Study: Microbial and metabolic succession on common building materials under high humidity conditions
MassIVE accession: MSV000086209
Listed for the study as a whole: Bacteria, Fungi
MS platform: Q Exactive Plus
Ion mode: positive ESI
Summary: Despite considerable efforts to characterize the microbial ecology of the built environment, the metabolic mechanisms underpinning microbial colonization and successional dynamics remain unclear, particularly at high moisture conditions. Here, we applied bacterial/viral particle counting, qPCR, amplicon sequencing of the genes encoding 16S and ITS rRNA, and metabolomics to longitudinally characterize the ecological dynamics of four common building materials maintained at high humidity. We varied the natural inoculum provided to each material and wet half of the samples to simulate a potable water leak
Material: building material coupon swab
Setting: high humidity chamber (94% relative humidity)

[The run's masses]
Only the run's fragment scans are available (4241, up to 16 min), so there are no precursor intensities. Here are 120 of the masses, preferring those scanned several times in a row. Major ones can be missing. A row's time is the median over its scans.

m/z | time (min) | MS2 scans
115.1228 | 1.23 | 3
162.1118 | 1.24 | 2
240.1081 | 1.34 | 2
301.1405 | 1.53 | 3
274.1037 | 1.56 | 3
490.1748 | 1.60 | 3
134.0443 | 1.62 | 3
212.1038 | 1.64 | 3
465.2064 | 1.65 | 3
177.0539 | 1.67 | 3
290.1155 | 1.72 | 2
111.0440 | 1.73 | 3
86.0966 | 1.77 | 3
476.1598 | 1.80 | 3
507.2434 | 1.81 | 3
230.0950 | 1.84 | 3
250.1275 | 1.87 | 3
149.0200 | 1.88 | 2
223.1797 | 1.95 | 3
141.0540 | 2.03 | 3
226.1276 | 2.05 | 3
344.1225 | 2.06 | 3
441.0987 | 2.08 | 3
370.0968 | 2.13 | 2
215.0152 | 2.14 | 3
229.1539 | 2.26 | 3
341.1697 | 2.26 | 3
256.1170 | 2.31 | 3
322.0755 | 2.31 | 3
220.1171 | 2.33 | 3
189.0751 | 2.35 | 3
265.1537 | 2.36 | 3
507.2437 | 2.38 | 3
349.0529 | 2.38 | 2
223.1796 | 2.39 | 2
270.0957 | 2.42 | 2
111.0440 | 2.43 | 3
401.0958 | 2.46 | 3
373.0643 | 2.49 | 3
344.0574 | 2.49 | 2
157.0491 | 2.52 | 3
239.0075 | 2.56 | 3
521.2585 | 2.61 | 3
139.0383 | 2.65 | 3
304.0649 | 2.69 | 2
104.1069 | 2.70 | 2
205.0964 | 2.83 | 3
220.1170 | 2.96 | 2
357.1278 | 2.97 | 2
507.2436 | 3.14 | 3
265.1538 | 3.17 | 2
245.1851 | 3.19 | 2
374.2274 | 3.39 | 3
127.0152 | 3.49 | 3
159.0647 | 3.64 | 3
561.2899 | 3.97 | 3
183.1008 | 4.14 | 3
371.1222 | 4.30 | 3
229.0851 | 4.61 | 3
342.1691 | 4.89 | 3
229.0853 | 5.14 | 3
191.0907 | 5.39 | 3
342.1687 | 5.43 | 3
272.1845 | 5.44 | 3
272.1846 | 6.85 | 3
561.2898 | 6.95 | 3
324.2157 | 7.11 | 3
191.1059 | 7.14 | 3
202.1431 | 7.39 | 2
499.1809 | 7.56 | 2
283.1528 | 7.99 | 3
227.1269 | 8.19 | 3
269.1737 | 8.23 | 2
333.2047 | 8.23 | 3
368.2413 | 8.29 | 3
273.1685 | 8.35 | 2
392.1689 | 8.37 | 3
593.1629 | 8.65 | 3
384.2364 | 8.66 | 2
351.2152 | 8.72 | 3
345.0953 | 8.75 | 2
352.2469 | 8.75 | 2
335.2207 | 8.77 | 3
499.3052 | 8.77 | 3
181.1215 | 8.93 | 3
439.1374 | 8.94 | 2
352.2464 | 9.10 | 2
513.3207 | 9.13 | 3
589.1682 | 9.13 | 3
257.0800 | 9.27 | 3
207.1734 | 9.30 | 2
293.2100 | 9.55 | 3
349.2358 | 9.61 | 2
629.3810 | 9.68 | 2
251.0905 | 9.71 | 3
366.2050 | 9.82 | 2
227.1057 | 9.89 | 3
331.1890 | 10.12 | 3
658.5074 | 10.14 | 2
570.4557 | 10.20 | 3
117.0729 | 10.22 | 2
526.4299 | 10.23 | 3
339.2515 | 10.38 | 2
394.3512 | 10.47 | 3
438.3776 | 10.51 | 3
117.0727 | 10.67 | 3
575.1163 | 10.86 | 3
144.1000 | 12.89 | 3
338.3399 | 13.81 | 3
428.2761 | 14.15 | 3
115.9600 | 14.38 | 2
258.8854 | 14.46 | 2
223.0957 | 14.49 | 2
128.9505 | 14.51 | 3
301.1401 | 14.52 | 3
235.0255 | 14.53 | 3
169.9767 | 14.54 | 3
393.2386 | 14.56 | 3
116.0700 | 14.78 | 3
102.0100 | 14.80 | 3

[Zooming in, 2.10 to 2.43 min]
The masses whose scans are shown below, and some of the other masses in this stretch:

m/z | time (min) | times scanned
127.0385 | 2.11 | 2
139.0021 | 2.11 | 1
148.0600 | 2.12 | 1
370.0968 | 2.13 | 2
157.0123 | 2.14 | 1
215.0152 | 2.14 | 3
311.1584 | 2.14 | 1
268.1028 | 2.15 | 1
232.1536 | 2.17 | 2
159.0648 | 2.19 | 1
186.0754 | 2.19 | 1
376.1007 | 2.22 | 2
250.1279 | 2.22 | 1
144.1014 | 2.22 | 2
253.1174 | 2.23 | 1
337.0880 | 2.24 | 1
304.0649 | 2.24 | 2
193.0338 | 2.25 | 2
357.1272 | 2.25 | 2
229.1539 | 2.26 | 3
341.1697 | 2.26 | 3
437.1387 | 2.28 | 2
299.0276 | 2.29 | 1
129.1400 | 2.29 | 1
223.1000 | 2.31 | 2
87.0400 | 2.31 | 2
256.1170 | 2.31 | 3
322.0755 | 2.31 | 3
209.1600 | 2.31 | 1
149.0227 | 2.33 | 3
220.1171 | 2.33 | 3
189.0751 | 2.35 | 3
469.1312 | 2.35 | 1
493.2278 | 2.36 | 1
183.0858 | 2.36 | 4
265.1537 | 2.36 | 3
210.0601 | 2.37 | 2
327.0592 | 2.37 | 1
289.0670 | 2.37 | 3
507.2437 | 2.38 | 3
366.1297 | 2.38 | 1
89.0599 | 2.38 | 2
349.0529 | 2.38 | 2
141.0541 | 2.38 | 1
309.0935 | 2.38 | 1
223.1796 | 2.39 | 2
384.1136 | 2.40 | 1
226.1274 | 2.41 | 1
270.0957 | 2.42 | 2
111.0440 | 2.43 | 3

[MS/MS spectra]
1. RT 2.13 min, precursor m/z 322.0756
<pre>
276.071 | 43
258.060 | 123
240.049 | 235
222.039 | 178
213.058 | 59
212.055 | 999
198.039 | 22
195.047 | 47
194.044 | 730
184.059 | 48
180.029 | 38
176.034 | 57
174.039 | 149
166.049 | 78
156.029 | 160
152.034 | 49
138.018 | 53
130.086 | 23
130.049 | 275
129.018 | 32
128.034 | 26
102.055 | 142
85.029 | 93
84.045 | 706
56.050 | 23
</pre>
C11H16NO10+; most likely C11H15NO10 as [M+H]+. No structure assigned.
Peak formulas, by exact mass:
  276.071 C10H14NO8+
  258.060 C10H12NO7+
  240.049 C10H10NO6+
  222.039 C10H8NO5+
  212.055 C9H10NO5+
  194.044 C9H8NO4+
  184.059 C8H10NO4+
  176.034 C9H6NO3+
  174.039 C6H8NO5+
  166.049 C8H8NO3+
  156.029 C6H6NO4+
  152.034 C7H6NO3+
  138.018 C6H4NO3+
  130.049 C5H8NO3+
  102.055 C4H8NO2+
  85.029 C4H5O2+
  84.045 C4H6NO+

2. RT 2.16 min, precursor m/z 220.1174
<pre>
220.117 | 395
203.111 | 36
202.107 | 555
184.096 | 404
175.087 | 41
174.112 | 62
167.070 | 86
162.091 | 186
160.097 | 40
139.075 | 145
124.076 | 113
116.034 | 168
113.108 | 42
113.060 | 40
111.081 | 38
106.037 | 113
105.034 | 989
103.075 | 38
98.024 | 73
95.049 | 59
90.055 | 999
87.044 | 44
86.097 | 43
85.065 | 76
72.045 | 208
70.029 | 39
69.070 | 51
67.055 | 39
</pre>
Composition C9H18NO5+; not identified further.
Peak formulas, by exact mass:
  220.117 C9H18NO5+ (precursor)
  202.107 C9H16NO4+
  184.096 C9H14NO3+
  174.112 C8H16NO3+
  167.070 C9H11O3+
  160.097 C7H14NO3+
  139.075 C8H11O2+
  124.076 C7H10NO+
  116.034 C4H6NO3+
  113.060 C6H9O2+
  105.034 C7H5O+
  98.024 C4H4NO2+
  95.049 C6H7O+
  90.055 C3H8NO2+
  87.044 C4H7O2+
  86.097 C5H12N+
  85.065 C5H9O+
  72.045 C3H6NO+
  69.070 C5H9+

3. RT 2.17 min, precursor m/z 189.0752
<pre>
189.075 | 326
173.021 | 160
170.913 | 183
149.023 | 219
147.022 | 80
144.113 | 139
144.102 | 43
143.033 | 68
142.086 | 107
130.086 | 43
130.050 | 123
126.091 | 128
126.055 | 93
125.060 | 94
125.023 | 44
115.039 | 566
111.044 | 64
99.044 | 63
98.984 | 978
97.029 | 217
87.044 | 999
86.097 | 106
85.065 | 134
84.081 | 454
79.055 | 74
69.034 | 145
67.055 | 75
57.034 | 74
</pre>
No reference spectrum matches. No formula scored well. Low-mass fragments fit 130.050 C5H8NO3+, 126.091 C7H12NO+, 126.055 C6H8NO2+, 125.060 C7H9O2+, 115.039 C5H7O3+, 99.044 C5H7O2+, 97.029 C5H5O2+, 87.044 C4H7O2+, 85.065 C5H9O+, 84.081 C5H10N+, 79.055 C6H7+, 69.034 C4H5O+, 67.055 C5H7+. Commonly read as 84.081 (lysine or pipecolate immonium), though other structures fit.

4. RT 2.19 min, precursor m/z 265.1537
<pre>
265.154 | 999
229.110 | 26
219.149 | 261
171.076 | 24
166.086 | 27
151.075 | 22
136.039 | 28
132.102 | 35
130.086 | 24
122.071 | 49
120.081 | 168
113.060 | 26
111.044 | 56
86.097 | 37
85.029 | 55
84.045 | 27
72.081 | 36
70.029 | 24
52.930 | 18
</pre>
Composition C14H21N2O3+; not identified further.
Peak formulas, by exact mass:
  265.154 C14H21N2O3+ (precursor)
  219.149 C13H19N2O+
  171.076 C7H11N2O3+
  166.086 C9H12NO2+
  151.075 C9H11O2+
  136.039 C7H6NO2+
  132.102 C6H14NO2+
  130.086 C6H12NO2+
  120.081 C8H10N+
  113.060 C6H9O2+
  111.044 C6H7O2+
  86.097 C5H12N+
  85.029 C4H5O2+
  84.045 C4H6NO+
  72.081 C4H10N+
  70.029 C3H4NO+

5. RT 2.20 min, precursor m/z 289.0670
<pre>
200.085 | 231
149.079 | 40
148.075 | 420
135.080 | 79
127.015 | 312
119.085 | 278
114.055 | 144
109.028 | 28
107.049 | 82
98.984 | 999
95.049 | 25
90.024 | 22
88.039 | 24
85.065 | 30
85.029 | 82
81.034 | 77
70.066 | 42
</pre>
C8H18O9P+; most likely C8H17O9P as [M+H]+. No structure assigned.
Candidates for C8H17O9P [M+H]+, with the chance of each:
  0.46 ethyl (2,3,4,5,6-pentahydroxycyclohexyl) hydrogen phosphate, CCOP(=O)(O)OC1C(O)C(O)C(O)C(O)C1O
  0.54 something else
Peak formulas, by exact mass:
  127.015 C2H8O4P+
  107.049 C7H7O+
  98.984 H4O4P+
  85.029 C4H5O2+
  81.034 C5H5O+

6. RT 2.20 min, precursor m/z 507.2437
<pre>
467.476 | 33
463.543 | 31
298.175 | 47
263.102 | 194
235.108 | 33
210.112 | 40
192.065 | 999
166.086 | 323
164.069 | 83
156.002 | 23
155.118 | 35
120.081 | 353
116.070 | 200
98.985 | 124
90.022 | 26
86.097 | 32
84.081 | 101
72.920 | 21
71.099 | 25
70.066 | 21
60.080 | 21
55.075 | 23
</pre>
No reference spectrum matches. No formula scored well. Low-mass fragments fit 120.081 C8H10N+, 116.070 C5H10NO2+, 84.081 C5H10N+. Commonly read as 120.081 (phenylalanine immonium), though other structures fit.

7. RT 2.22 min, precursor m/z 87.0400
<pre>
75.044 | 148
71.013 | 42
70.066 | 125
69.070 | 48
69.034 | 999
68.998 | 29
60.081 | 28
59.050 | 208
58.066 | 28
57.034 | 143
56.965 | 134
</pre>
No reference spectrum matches. No formula scored well.

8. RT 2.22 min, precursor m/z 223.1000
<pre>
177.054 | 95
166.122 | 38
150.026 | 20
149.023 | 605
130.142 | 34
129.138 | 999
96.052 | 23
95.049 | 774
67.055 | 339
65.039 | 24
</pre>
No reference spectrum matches. No formula scored well. Low-mass fragments fit 67.055 C5H7+.

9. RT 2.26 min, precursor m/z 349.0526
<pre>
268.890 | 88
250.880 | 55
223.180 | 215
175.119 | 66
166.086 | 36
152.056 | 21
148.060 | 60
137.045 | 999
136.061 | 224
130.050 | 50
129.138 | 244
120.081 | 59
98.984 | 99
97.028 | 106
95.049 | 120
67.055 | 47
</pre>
C10H14N4O8P+; most likely C10H13N4O8P as [M+H]+. No structure assigned. Class: Purine nucleotides.
Candidates for C10H13N4O8P [M+H]+, with the chance of each:
  0.17 Inosine-5'-monophosphate, O=c1nc[nH]c2c1ncn2C1OC(COP(=O)(O)O)C(O)C1O
  0.03 O=P(O)(O)OCC1OC(Oc2ncnc3nc[nH]c23)C(O)C1O
  0.80 something else
Peak formulas, by exact mass:
  148.060 C5H10NO4+
  136.061 C4H10NO4+
  130.050 C5H8NO3+
  120.081 C8H10N+
  98.984 H4O4P+
  97.028 C5H5O2+
  95.049 C6H7O+
  67.055 C5H7+

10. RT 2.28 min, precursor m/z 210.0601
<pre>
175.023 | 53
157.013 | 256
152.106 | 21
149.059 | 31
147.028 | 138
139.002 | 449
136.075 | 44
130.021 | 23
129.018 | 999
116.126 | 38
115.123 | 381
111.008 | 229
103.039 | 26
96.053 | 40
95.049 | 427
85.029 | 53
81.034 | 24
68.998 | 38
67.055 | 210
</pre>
[M+NH4]+ of C6H8O7, probably Citric acid, O=C(O)CC(O)(CC(=O)O)C(=O)O. Class: Carboxylic acids and derivatives.
Candidates for C6H8O7 [M+NH4]+, with the chance of each:
  0.72 Citric acid, O=C(O)CC(O)(CC(=O)O)C(=O)O
  0.06 2-(dioxiran-3-ylmethyl)-2-hydroxybutanedioic acid, O=C(O)CC(O)(CC1OO1)C(=O)O
  0.04 2-[(3R)-3,5,5-trihydroxy-2-oxooxolan-3-yl]acetic acid, O=C(O)CC1(O)CC(O)(O)OC1=O
  0.03 2-(1-hydroperoxyethenyl)-2-hydroxybutanedioic acid, C=C(OO)C(O)(CC(=O)O)C(=O)O
  0.15 something else
Peak formulas, by exact mass:
  175.023 C6H7O6+
  157.013 C6H5O5+
  147.028 C5H7O5+
  129.018 C5H5O4+
  111.008 C5H3O3+
  85.029 C4H5O2+
  67.055 C5H7+

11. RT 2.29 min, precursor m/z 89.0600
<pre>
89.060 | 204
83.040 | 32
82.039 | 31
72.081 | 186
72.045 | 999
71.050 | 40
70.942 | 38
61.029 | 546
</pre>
C4H9O2+; most likely C4H8O2 as [M+H]+. No structure assigned. Much of the strong signal is not assigned to this ion.

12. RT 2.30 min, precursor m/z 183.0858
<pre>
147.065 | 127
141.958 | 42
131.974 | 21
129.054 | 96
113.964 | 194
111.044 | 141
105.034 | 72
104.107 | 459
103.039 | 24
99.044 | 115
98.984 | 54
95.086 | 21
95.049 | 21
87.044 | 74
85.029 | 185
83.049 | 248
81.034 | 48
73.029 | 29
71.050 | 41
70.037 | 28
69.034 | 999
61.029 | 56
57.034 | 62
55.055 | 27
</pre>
[M+H]+ of C6H14O6; probably Mannitol, OCC(O)C(O)C(O)C(O)CO or a near isomer.
Peak formulas, by exact mass:
  147.065 C6H11O4+
  129.054 C6H9O3+
  111.044 C6H7O2+
  99.044 C5H7O2+
  87.044 C4H7O2+
  85.029 C4H5O2+
  83.049 C5H7O+
  81.034 C5H5O+
  71.050 C4H7O+
  69.034 C4H5O+
  61.029 C2H5O2+
  57.034 C3H5O+

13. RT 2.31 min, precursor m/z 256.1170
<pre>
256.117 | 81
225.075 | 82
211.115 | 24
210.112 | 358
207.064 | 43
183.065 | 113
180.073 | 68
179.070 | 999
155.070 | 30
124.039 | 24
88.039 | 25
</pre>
[M+H]+ of C12H17NO5; best candidate, uncertain: CNC(Cc1cc(OC)c(O)c(OC)c1)C(=O)O.
Candidates for C12H17NO5 [M+H]+, with the chance of each:
  0.64 CNC(Cc1cc(OC)c(O)c(OC)c1)C(=O)O
  0.36 something else
Peak formulas, by exact mass:
  256.117 C12H18NO5+ (precursor)
  225.075 C11H13O5+
  210.112 C11H16NO3+
  207.064 C11H11O4+
  183.065 C9H11O4+
  179.070 C10H11O3+

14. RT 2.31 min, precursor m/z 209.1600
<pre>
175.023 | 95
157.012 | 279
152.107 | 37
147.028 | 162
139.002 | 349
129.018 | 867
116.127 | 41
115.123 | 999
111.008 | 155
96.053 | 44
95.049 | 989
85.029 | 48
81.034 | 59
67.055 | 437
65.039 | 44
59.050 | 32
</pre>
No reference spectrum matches. No formula scored well.

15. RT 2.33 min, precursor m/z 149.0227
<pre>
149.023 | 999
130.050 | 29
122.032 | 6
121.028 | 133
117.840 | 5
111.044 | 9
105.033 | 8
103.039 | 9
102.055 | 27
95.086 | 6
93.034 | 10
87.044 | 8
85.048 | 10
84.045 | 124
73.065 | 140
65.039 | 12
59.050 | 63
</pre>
Ion formula probably C8H5O3+.

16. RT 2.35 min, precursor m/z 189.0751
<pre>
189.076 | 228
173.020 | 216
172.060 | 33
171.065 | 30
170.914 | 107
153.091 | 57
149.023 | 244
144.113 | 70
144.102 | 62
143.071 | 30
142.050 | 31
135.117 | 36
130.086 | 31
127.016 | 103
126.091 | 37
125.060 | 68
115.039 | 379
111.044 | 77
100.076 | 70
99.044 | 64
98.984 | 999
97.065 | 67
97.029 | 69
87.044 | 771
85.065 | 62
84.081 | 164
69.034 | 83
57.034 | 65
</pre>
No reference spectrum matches. No formula scored well. Low-mass fragments fit 125.060 C7H9O2+, 115.039 C5H7O3+, 111.044 C6H7O2+, 99.044 C5H7O2+, 97.065 C6H9O+, 97.029 C5H5O2+, 87.044 C4H7O2+, 85.065 C5H9O+, 84.081 C5H10N+, 69.034 C4H5O+, 57.034 C3H5O+. Commonly read as 84.081 (lysine or pipecolate immonium), though other structures fit.

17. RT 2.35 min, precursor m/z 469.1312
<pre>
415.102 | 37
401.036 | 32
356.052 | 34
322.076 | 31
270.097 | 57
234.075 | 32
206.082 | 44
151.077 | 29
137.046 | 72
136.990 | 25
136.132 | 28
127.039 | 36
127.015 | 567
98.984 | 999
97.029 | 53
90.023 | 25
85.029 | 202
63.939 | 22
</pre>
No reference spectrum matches. Tentative formulas, best first: C15H26N4O11P+, score 0.10. Low-mass fragments fit 137.046 C5H5N4O+, 97.029 C5H5O2+, 85.029 C4H5O2+.

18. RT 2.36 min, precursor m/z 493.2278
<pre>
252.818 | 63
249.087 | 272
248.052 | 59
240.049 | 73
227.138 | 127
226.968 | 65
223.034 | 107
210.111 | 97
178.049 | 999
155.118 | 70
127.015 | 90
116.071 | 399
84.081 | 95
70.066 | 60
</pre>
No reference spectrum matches. No formula scored well. Low-mass fragments fit 155.118 C8H15N2O+, 116.071 C5H10NO2+, 84.081 C5H10N+, 70.066 C4H8N+.

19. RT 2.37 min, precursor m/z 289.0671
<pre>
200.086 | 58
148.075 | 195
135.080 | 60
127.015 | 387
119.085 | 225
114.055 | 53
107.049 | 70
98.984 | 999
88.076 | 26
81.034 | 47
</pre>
C8H18O9P+; most likely C8H17O9P as [M+H]+. No structure assigned.
Candidates for C8H17O9P [M+H]+, with the chance of each:
  0.46 ethyl (2,3,4,5,6-pentahydroxycyclohexyl) hydrogen phosphate, CCOP(=O)(O)OC1C(O)C(O)C(O)C(O)C1O
  0.54 something else
Peak formulas, by exact mass:
  127.015 C2H8O4P+
  107.049 C7H7O+
  98.984 H4O4P+
  81.034 C5H5O+

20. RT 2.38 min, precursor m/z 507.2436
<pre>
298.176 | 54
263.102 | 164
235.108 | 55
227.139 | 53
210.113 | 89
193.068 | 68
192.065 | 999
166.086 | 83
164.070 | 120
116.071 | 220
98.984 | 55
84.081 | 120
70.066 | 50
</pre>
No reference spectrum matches. No formula scored well. Low-mass fragments fit 116.071 C5H10NO2+, 84.081 C5H10N+.

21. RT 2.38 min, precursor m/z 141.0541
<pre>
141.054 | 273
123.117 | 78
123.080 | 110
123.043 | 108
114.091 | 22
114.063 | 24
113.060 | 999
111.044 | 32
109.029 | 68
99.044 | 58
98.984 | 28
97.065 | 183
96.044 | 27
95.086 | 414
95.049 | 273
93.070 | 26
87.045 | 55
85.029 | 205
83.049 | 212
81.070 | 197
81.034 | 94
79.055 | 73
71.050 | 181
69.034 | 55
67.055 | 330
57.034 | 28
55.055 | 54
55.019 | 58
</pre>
Composition C7H9O3+; not identified further.
Peak formulas, by exact mass:
  141.054 C7H9O3+ (precursor)
  123.043 C7H7O2+
  113.060 C6H9O2+
  109.029 C6H5O2+
  99.044 C5H7O2+
  97.065 C6H9O+
  95.049 C6H7O+
  87.045 C4H7O2+
  85.029 C4H5O2+
  83.049 C5H7O+
  81.034 C5H5O+
  79.055 C6H7+
  71.050 C4H7O+
  69.034 C4H5O+
  67.055 C5H7+
  55.055 C4H7+
  55.019 C3H3O+

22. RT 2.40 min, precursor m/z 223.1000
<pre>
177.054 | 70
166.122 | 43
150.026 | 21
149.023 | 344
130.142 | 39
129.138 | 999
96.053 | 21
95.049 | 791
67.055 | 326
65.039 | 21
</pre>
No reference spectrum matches. No formula scored well. Low-mass fragments fit 67.055 C5H7+.

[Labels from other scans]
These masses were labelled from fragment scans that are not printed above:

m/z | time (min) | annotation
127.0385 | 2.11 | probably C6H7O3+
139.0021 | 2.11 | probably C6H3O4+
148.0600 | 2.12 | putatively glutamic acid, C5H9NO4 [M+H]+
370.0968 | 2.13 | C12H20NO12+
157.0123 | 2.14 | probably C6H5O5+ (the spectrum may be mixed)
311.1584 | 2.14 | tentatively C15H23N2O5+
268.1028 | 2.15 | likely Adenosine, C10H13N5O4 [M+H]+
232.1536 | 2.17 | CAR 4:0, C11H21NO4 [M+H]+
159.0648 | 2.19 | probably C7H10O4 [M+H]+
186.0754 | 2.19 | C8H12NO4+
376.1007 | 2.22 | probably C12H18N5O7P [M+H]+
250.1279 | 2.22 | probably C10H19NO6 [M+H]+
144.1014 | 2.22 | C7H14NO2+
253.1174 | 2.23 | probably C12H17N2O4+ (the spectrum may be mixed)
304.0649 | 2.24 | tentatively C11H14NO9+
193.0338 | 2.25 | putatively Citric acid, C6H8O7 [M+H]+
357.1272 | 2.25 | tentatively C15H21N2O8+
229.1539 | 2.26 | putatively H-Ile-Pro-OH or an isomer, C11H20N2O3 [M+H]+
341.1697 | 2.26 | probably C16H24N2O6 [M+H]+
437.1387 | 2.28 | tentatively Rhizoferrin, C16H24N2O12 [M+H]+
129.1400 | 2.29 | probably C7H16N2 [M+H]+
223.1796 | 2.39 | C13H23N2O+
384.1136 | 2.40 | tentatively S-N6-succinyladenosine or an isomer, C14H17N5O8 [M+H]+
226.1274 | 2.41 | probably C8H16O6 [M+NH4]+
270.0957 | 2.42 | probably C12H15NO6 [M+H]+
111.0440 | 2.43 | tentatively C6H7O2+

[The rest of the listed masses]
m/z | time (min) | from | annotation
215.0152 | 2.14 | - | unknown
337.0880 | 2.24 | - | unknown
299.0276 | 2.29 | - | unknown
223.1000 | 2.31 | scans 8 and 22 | unknown
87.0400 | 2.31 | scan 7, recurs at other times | unknown (perhaps background, or a peak's tail)
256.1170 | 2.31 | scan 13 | tentatively CNC(Cc1cc(OC)c(O)c(OC)c1)C(=O)O, C12H17NO5 [M+H]+
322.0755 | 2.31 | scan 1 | probably C11H15NO10 [M+H]+
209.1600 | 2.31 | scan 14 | unknown
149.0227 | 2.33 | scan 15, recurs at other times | tentatively C8H5O3+ (perhaps background, or a peak's tail)
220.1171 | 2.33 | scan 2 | C9H18NO5+
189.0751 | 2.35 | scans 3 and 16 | unknown
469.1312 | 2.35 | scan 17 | unknown
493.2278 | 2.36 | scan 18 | unknown
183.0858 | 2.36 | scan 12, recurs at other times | likely Mannitol or an isomer, C6H14O6 [M+H]+ (perhaps background, or a peak's tail)
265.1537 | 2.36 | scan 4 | C14H21N2O3+
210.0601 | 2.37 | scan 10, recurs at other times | likely Citric acid, C6H8O7 [M+NH4]+ (perhaps background, or a peak's tail)
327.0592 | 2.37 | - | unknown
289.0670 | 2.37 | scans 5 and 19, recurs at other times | probably C8H17O9P [M+H]+ (perhaps background, or a peak's tail)
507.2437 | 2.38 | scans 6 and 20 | unknown
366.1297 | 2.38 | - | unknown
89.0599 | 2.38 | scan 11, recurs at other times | probably C4H8O2 [M+H]+ (the spectrum may be mixed) (perhaps background, or a peak's tail)
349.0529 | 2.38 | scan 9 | probably C10H13N4O8P [M+H]+
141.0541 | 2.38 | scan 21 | C7H9O3+
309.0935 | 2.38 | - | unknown